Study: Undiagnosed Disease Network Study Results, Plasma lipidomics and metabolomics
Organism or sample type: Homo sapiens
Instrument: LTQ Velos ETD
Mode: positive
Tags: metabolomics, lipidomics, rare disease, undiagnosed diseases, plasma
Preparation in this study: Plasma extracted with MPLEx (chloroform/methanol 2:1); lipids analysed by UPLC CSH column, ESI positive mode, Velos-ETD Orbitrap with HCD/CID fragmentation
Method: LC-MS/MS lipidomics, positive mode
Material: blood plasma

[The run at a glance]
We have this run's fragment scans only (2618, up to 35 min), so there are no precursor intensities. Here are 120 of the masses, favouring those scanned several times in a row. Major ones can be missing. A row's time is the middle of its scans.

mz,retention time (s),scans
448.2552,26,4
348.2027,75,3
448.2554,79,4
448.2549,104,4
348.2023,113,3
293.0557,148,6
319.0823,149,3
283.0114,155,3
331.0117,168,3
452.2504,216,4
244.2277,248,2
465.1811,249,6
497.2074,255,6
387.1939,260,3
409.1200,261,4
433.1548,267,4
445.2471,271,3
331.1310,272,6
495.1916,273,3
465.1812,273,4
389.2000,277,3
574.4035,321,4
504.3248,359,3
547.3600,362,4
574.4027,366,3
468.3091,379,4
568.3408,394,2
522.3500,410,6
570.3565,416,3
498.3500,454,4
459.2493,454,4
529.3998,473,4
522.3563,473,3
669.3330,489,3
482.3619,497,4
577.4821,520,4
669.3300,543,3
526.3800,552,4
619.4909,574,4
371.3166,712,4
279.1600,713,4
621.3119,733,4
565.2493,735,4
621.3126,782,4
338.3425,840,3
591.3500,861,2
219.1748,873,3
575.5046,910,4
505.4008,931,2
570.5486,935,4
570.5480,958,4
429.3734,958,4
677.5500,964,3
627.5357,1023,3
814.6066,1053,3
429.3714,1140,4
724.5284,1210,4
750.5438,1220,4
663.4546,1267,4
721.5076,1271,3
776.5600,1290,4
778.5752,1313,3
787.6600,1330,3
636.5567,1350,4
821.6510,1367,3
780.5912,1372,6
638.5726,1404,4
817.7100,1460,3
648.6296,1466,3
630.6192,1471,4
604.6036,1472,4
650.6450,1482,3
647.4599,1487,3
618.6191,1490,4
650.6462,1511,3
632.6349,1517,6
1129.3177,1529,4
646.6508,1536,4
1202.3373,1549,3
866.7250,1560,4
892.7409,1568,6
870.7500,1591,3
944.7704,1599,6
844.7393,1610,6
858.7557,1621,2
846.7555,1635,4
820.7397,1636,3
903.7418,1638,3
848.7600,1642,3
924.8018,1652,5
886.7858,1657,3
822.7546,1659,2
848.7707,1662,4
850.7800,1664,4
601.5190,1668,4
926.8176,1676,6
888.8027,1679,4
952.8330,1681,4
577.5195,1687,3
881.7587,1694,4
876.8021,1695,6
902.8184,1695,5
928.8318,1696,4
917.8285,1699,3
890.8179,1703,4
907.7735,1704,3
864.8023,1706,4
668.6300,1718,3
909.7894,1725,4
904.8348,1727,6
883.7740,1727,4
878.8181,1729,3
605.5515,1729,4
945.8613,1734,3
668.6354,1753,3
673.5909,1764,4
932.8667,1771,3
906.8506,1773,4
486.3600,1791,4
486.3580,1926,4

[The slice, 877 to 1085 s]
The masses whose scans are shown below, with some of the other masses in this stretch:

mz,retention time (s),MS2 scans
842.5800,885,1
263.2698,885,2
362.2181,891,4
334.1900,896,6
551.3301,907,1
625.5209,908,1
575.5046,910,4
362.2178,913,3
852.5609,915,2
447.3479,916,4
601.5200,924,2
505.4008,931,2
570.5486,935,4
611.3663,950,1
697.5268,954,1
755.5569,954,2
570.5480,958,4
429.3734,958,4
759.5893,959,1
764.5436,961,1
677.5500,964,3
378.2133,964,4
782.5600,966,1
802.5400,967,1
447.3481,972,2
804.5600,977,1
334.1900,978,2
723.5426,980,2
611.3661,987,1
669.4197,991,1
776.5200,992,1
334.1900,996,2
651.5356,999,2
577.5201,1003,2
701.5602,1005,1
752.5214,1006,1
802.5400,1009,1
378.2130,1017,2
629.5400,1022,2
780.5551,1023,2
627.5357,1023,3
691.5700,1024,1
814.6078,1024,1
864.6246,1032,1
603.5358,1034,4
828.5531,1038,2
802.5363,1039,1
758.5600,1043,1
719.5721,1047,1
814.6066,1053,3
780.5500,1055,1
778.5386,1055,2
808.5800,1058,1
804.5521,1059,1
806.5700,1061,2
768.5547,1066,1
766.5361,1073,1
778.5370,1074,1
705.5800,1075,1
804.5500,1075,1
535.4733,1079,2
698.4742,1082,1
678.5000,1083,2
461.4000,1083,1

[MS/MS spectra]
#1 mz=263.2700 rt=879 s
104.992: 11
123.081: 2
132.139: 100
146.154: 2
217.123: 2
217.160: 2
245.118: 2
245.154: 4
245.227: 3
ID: Tentative composition C14H35N2O2+. Confidence 0.74.

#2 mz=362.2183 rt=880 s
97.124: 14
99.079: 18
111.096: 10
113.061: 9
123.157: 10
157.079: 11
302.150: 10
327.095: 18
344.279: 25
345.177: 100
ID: The ion is C17H32NO7+. This scan alone may not settle the call.

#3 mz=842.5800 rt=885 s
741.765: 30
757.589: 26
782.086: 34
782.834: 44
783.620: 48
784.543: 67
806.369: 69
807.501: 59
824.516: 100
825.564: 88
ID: Tentative composition C50H76N5O6+. This ion alone may not settle the call.

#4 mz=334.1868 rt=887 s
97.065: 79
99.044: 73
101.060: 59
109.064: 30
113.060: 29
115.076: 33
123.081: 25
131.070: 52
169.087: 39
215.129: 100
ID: Tentative composition C15H28NO7+. This spectrum alone may not be enough to confirm it. Confidence 0.82.

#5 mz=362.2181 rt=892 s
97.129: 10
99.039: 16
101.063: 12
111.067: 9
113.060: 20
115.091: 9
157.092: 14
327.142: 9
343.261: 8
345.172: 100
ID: The ion is C17H32NO7+. This scan alone may not settle the call. Some main peaks are unassigned, so the spectrum may be mixed.

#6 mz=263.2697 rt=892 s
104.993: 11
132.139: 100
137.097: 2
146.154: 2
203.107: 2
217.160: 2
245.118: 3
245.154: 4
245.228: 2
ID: Tentative composition C14H35N2O2+. Confidence 0.74.

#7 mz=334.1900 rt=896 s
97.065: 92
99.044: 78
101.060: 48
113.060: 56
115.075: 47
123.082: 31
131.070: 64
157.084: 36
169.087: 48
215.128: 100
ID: Small ions: 123.082 C8H11O+, 113.060 C6H9O2+, 101.060 C5H9O2+.

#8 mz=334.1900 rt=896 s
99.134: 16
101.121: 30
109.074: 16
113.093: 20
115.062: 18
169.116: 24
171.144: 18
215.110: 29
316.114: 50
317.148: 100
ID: No annotation.

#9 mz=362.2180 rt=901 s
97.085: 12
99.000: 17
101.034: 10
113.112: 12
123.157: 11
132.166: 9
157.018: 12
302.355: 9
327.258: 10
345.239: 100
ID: The ion is C17H32NO7+. This scan alone may not settle the call. Some main peaks are unassigned, so the spectrum may be mixed.

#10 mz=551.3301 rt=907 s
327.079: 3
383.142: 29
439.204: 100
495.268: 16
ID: Precursor loses C4H8 to 495.268. [M+H]+ of C34H47O4P; best candidate, uncertain: bis(2,4-ditert-butylphenyl) phenyl phosphate, CC(C)(C)c1ccc(OP(=O)(Oc2ccccc2)Oc2ccc(C(C)(C)C)cc2C(C)(C)C)c(C(C)(C)C)c1. Confidence 0.55. Class: Organic phosphoric acids and derivatives.
Structure candidates for C34H47O4P [M+H]+, most likely first:
bis(2,4-ditert-butylphenyl) phenyl phosphate, CC(C)(C)c1ccc(OP(=O)(Oc2ccccc2)Oc2ccc(C(C)(C)C)cc2C(C)(C)C)c(C(C)(C)C)c1, p=55%
other, p=45%

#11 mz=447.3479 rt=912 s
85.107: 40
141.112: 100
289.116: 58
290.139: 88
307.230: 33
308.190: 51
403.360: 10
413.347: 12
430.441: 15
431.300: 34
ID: Tentative composition C28H47O4+. This scan alone may not settle the call. Some main peaks are unassigned, so the spectrum may be mixed.

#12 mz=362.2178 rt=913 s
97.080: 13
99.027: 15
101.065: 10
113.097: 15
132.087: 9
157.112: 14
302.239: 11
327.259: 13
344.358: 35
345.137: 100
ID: The ion is C17H32NO7+. This scan alone may not settle the call. Some main peaks are unassigned, so the spectrum may be mixed.

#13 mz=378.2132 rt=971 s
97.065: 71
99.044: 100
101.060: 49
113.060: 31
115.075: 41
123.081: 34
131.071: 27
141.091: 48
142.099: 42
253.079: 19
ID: Tentative composition C17H32NO8+. This spectrum alone may not be enough to confirm it. Confidence 0.66.

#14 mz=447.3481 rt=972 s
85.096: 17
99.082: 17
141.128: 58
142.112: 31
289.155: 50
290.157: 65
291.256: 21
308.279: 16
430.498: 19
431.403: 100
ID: Tentative composition C28H47O4+. Some main peaks are unassigned, so the spectrum may be mixed.

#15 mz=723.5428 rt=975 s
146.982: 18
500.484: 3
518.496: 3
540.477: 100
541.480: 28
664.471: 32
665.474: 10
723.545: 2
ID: Precursor loses C3H9N to 664.471. Tentatively the lipid SM 34:2;O2 (C39H77N2O6P, [M+Na]+). Confidence 0.53.

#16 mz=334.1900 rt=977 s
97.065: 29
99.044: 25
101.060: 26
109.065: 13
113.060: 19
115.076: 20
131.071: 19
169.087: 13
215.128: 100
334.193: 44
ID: Small ions: 131.071 C6H11O3+, 115.076 C6H11O2+, 113.060 C6H9O2+, 97.065 C6H9O+.

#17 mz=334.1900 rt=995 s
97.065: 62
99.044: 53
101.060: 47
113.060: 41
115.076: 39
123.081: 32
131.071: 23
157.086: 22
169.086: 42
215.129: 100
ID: Small ions: 157.086 C8H13O3+, 131.071 C6H11O3+, 123.081 C8H11O+, 115.076 C6H11O2+.

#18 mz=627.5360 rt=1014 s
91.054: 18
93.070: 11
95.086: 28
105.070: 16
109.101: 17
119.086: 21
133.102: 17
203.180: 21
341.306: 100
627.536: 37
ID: Tentative composition C41H71O4+.

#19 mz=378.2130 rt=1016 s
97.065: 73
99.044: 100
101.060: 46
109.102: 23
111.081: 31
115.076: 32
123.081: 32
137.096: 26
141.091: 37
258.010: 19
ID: Tentative composition C17H32NO8+. This spectrum alone may not be enough to confirm it. Confidence 0.67.

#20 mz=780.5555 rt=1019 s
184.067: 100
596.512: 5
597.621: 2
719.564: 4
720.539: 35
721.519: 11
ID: Tentative composition C44H79NO8P+. Some main peaks are unassigned, so the spectrum may be mixed.

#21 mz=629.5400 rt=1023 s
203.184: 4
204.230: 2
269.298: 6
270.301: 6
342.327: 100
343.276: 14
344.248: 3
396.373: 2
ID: Tentative composition C41H71O4+. What was isolated is the M+2 isotope of that ion. Confidence 0.50.

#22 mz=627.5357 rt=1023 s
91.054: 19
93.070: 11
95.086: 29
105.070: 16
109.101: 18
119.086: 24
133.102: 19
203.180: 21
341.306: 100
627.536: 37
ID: Tentative composition C41H71O4+.

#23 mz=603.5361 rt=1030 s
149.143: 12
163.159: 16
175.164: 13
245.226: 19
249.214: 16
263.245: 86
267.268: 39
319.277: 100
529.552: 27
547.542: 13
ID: Tentative composition C39H71O4+.

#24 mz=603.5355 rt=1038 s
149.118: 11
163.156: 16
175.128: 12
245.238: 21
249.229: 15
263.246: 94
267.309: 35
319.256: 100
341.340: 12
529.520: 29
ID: Tentative composition C39H71O4+.

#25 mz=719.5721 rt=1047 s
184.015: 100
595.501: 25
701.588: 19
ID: Probably SM 34:1;O3, C39H79N2O7P, as [M+H]+. This scan alone may not settle the call. Confidence 0.77.

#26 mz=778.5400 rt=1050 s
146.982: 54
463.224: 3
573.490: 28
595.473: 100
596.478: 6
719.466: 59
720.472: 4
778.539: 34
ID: Precursor loses C3H9N to 719.466. Tentative composition C42H78NNaO8P+. Confidence 0.51. Class: Glycerophospholipids.

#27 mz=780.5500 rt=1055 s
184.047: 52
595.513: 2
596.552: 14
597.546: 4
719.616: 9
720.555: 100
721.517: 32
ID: Tentative composition C44H79NO8P+.

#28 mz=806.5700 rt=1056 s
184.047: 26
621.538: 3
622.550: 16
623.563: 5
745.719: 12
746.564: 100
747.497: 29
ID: Precursor loses C3H9N to 747.497. Ion C46H81NO8P+, likely [M+H]+ of C46H80NO8P; structure open. Confidence 0.78. Class: Glycerophospholipids. This scan alone may not settle the call.

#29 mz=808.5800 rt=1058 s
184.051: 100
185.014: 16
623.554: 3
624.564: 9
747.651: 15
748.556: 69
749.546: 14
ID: Tentative composition C46H81NO8P+. What was isolated is the M+2 isotope of that ion. Confidence 0.66.

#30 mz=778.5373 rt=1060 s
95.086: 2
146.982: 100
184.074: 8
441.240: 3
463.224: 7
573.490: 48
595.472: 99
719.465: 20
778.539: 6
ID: Precursor loses C3H9N to 719.465. Tentative composition C42H78NNaO8P+. Confidence 0.51. Class: Glycerophospholipids.

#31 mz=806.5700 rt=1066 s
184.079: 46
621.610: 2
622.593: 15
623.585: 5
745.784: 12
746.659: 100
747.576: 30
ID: Tentative composition C46H81NO8P+. Some main peaks are unassigned, so the spectrum may be mixed.

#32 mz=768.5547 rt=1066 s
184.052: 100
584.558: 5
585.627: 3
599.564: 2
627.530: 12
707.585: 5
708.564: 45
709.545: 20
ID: Tentative composition C43H79NO8P+.

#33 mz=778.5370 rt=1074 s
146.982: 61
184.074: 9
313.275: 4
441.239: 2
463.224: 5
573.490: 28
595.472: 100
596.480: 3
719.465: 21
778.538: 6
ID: Precursor loses C3H9N to 719.465. Tentative composition C42H78NNaO8P+. Confidence 0.51. Class: Glycerophospholipids.

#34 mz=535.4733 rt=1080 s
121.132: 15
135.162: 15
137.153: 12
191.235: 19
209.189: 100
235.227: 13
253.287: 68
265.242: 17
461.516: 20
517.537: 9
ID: Tentative composition C34H63O4+. This scan alone may not settle the call.

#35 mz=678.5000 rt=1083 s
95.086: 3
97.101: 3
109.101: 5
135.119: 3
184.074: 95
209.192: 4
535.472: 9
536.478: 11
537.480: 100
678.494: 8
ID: Precursor loses C2H8NO4P to 537.480. Small ions: 109.101 C8H13+.

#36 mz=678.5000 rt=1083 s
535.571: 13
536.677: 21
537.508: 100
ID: Tentative composition C44H69ClNO2+. This scan alone may not settle the call.

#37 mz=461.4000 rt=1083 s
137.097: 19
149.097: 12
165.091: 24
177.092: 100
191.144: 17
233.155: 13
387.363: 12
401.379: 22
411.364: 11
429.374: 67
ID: Ion C30H53O3+, likely [M+H]+ of C30H52O3; structure open. Confidence 0.93. Class: Prenol lipids.
Structure candidates for C30H52O3 [M+H]+, most likely first:
COC12OC(C)(CCCC(C)CCCC(C)CCCC(C)C)CCC1=C(C)C(=O)C(C)=C2C, p=14%
COC(C)(CCCC(C)CCCC(C)CCCC(C)C)CCC1=C(C)C(=O)C(C)=C(C)C1=O, p=8%
C=C1C(C)=C(C)C2(C(C)=O)OC(C)(CCCC(C)CCCC(C)CCCC(C)C)CCC12O, p=3%
COCc1c(C)c2c(c(C)c1O)CCC(C)(CCCC(C)CCCC(C)CCCC(C)C)O2, p=3%
other, p=72%

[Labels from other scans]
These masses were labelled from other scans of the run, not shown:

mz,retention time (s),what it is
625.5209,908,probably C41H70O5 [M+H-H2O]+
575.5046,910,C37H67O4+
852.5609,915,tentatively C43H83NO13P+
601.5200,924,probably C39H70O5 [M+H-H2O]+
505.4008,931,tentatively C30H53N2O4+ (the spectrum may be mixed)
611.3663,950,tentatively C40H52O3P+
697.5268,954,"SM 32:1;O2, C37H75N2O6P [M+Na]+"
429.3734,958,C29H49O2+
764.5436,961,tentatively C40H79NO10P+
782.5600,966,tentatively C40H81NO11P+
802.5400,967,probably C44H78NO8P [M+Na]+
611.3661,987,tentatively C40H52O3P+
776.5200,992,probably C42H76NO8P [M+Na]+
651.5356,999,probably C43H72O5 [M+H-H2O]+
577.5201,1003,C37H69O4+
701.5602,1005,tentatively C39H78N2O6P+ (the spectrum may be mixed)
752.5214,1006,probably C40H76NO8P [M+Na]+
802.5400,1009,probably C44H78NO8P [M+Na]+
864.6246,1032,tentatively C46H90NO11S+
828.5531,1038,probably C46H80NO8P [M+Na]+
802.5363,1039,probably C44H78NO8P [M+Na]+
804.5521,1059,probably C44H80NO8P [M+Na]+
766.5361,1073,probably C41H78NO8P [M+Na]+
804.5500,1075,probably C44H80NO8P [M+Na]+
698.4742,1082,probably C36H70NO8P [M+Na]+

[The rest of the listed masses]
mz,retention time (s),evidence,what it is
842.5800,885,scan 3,tentatively C50H76N5O6+
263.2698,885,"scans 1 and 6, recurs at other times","tentatively C14H35N2O2+ (perhaps background, or a peak's tail)"
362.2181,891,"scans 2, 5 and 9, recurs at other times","probably C17H32NO7+ (perhaps background, or a peak's tail)"
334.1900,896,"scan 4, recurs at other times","tentatively C15H28NO7+ (perhaps background, or a peak's tail)"
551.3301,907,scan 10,"tentatively bis(2,4-ditert-butylphenyl) phenyl phosphate, C34H47O4P [M+H]+, usually a lab contaminant"
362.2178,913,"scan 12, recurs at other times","probably C17H32NO7+ (the spectrum may be mixed) (perhaps background, or a peak's tail)"
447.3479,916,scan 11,tentatively C28H47O4+ (the spectrum may be mixed)
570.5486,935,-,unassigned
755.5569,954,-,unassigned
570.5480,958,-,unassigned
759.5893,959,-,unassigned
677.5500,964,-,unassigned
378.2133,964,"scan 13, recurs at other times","tentatively C17H32NO8+ (perhaps background, or a peak's tail)"
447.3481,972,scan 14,tentatively C28H47O4+ (the spectrum may be mixed)
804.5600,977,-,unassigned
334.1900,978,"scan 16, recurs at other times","unassigned (perhaps background, or a peak's tail)"
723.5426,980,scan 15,"tentatively SM 34:2;O2, C39H77N2O6P [M+Na]+"
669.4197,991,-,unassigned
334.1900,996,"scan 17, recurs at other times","unassigned (perhaps background, or a peak's tail)"
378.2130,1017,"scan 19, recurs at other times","tentatively C17H32NO8+ (perhaps background, or a peak's tail)"
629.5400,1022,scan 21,perhaps an isotope peak of C41H71O4+
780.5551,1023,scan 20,tentatively C44H79NO8P+ (the spectrum may be mixed)
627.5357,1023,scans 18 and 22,tentatively C41H71O4+
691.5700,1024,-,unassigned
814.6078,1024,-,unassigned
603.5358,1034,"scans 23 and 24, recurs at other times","tentatively C39H71O4+ (perhaps background, or a peak's tail)"
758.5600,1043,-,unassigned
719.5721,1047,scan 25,"likely SM 34:1;O3, C39H79N2O7P [M+H]+"
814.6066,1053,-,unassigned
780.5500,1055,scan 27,tentatively C44H79NO8P+
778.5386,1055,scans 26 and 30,tentatively C42H78NNaO8P+
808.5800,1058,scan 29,perhaps an isotope peak of C46H81NO8P+
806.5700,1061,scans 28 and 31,probably C46H80NO8P [M+H]+
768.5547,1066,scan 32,tentatively C43H79NO8P+
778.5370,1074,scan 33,tentatively C42H78NNaO8P+
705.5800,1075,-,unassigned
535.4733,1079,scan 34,tentatively C34H63O4+
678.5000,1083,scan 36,tentatively C44H69ClNO2+
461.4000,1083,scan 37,probably C30H52O3 [M+H]+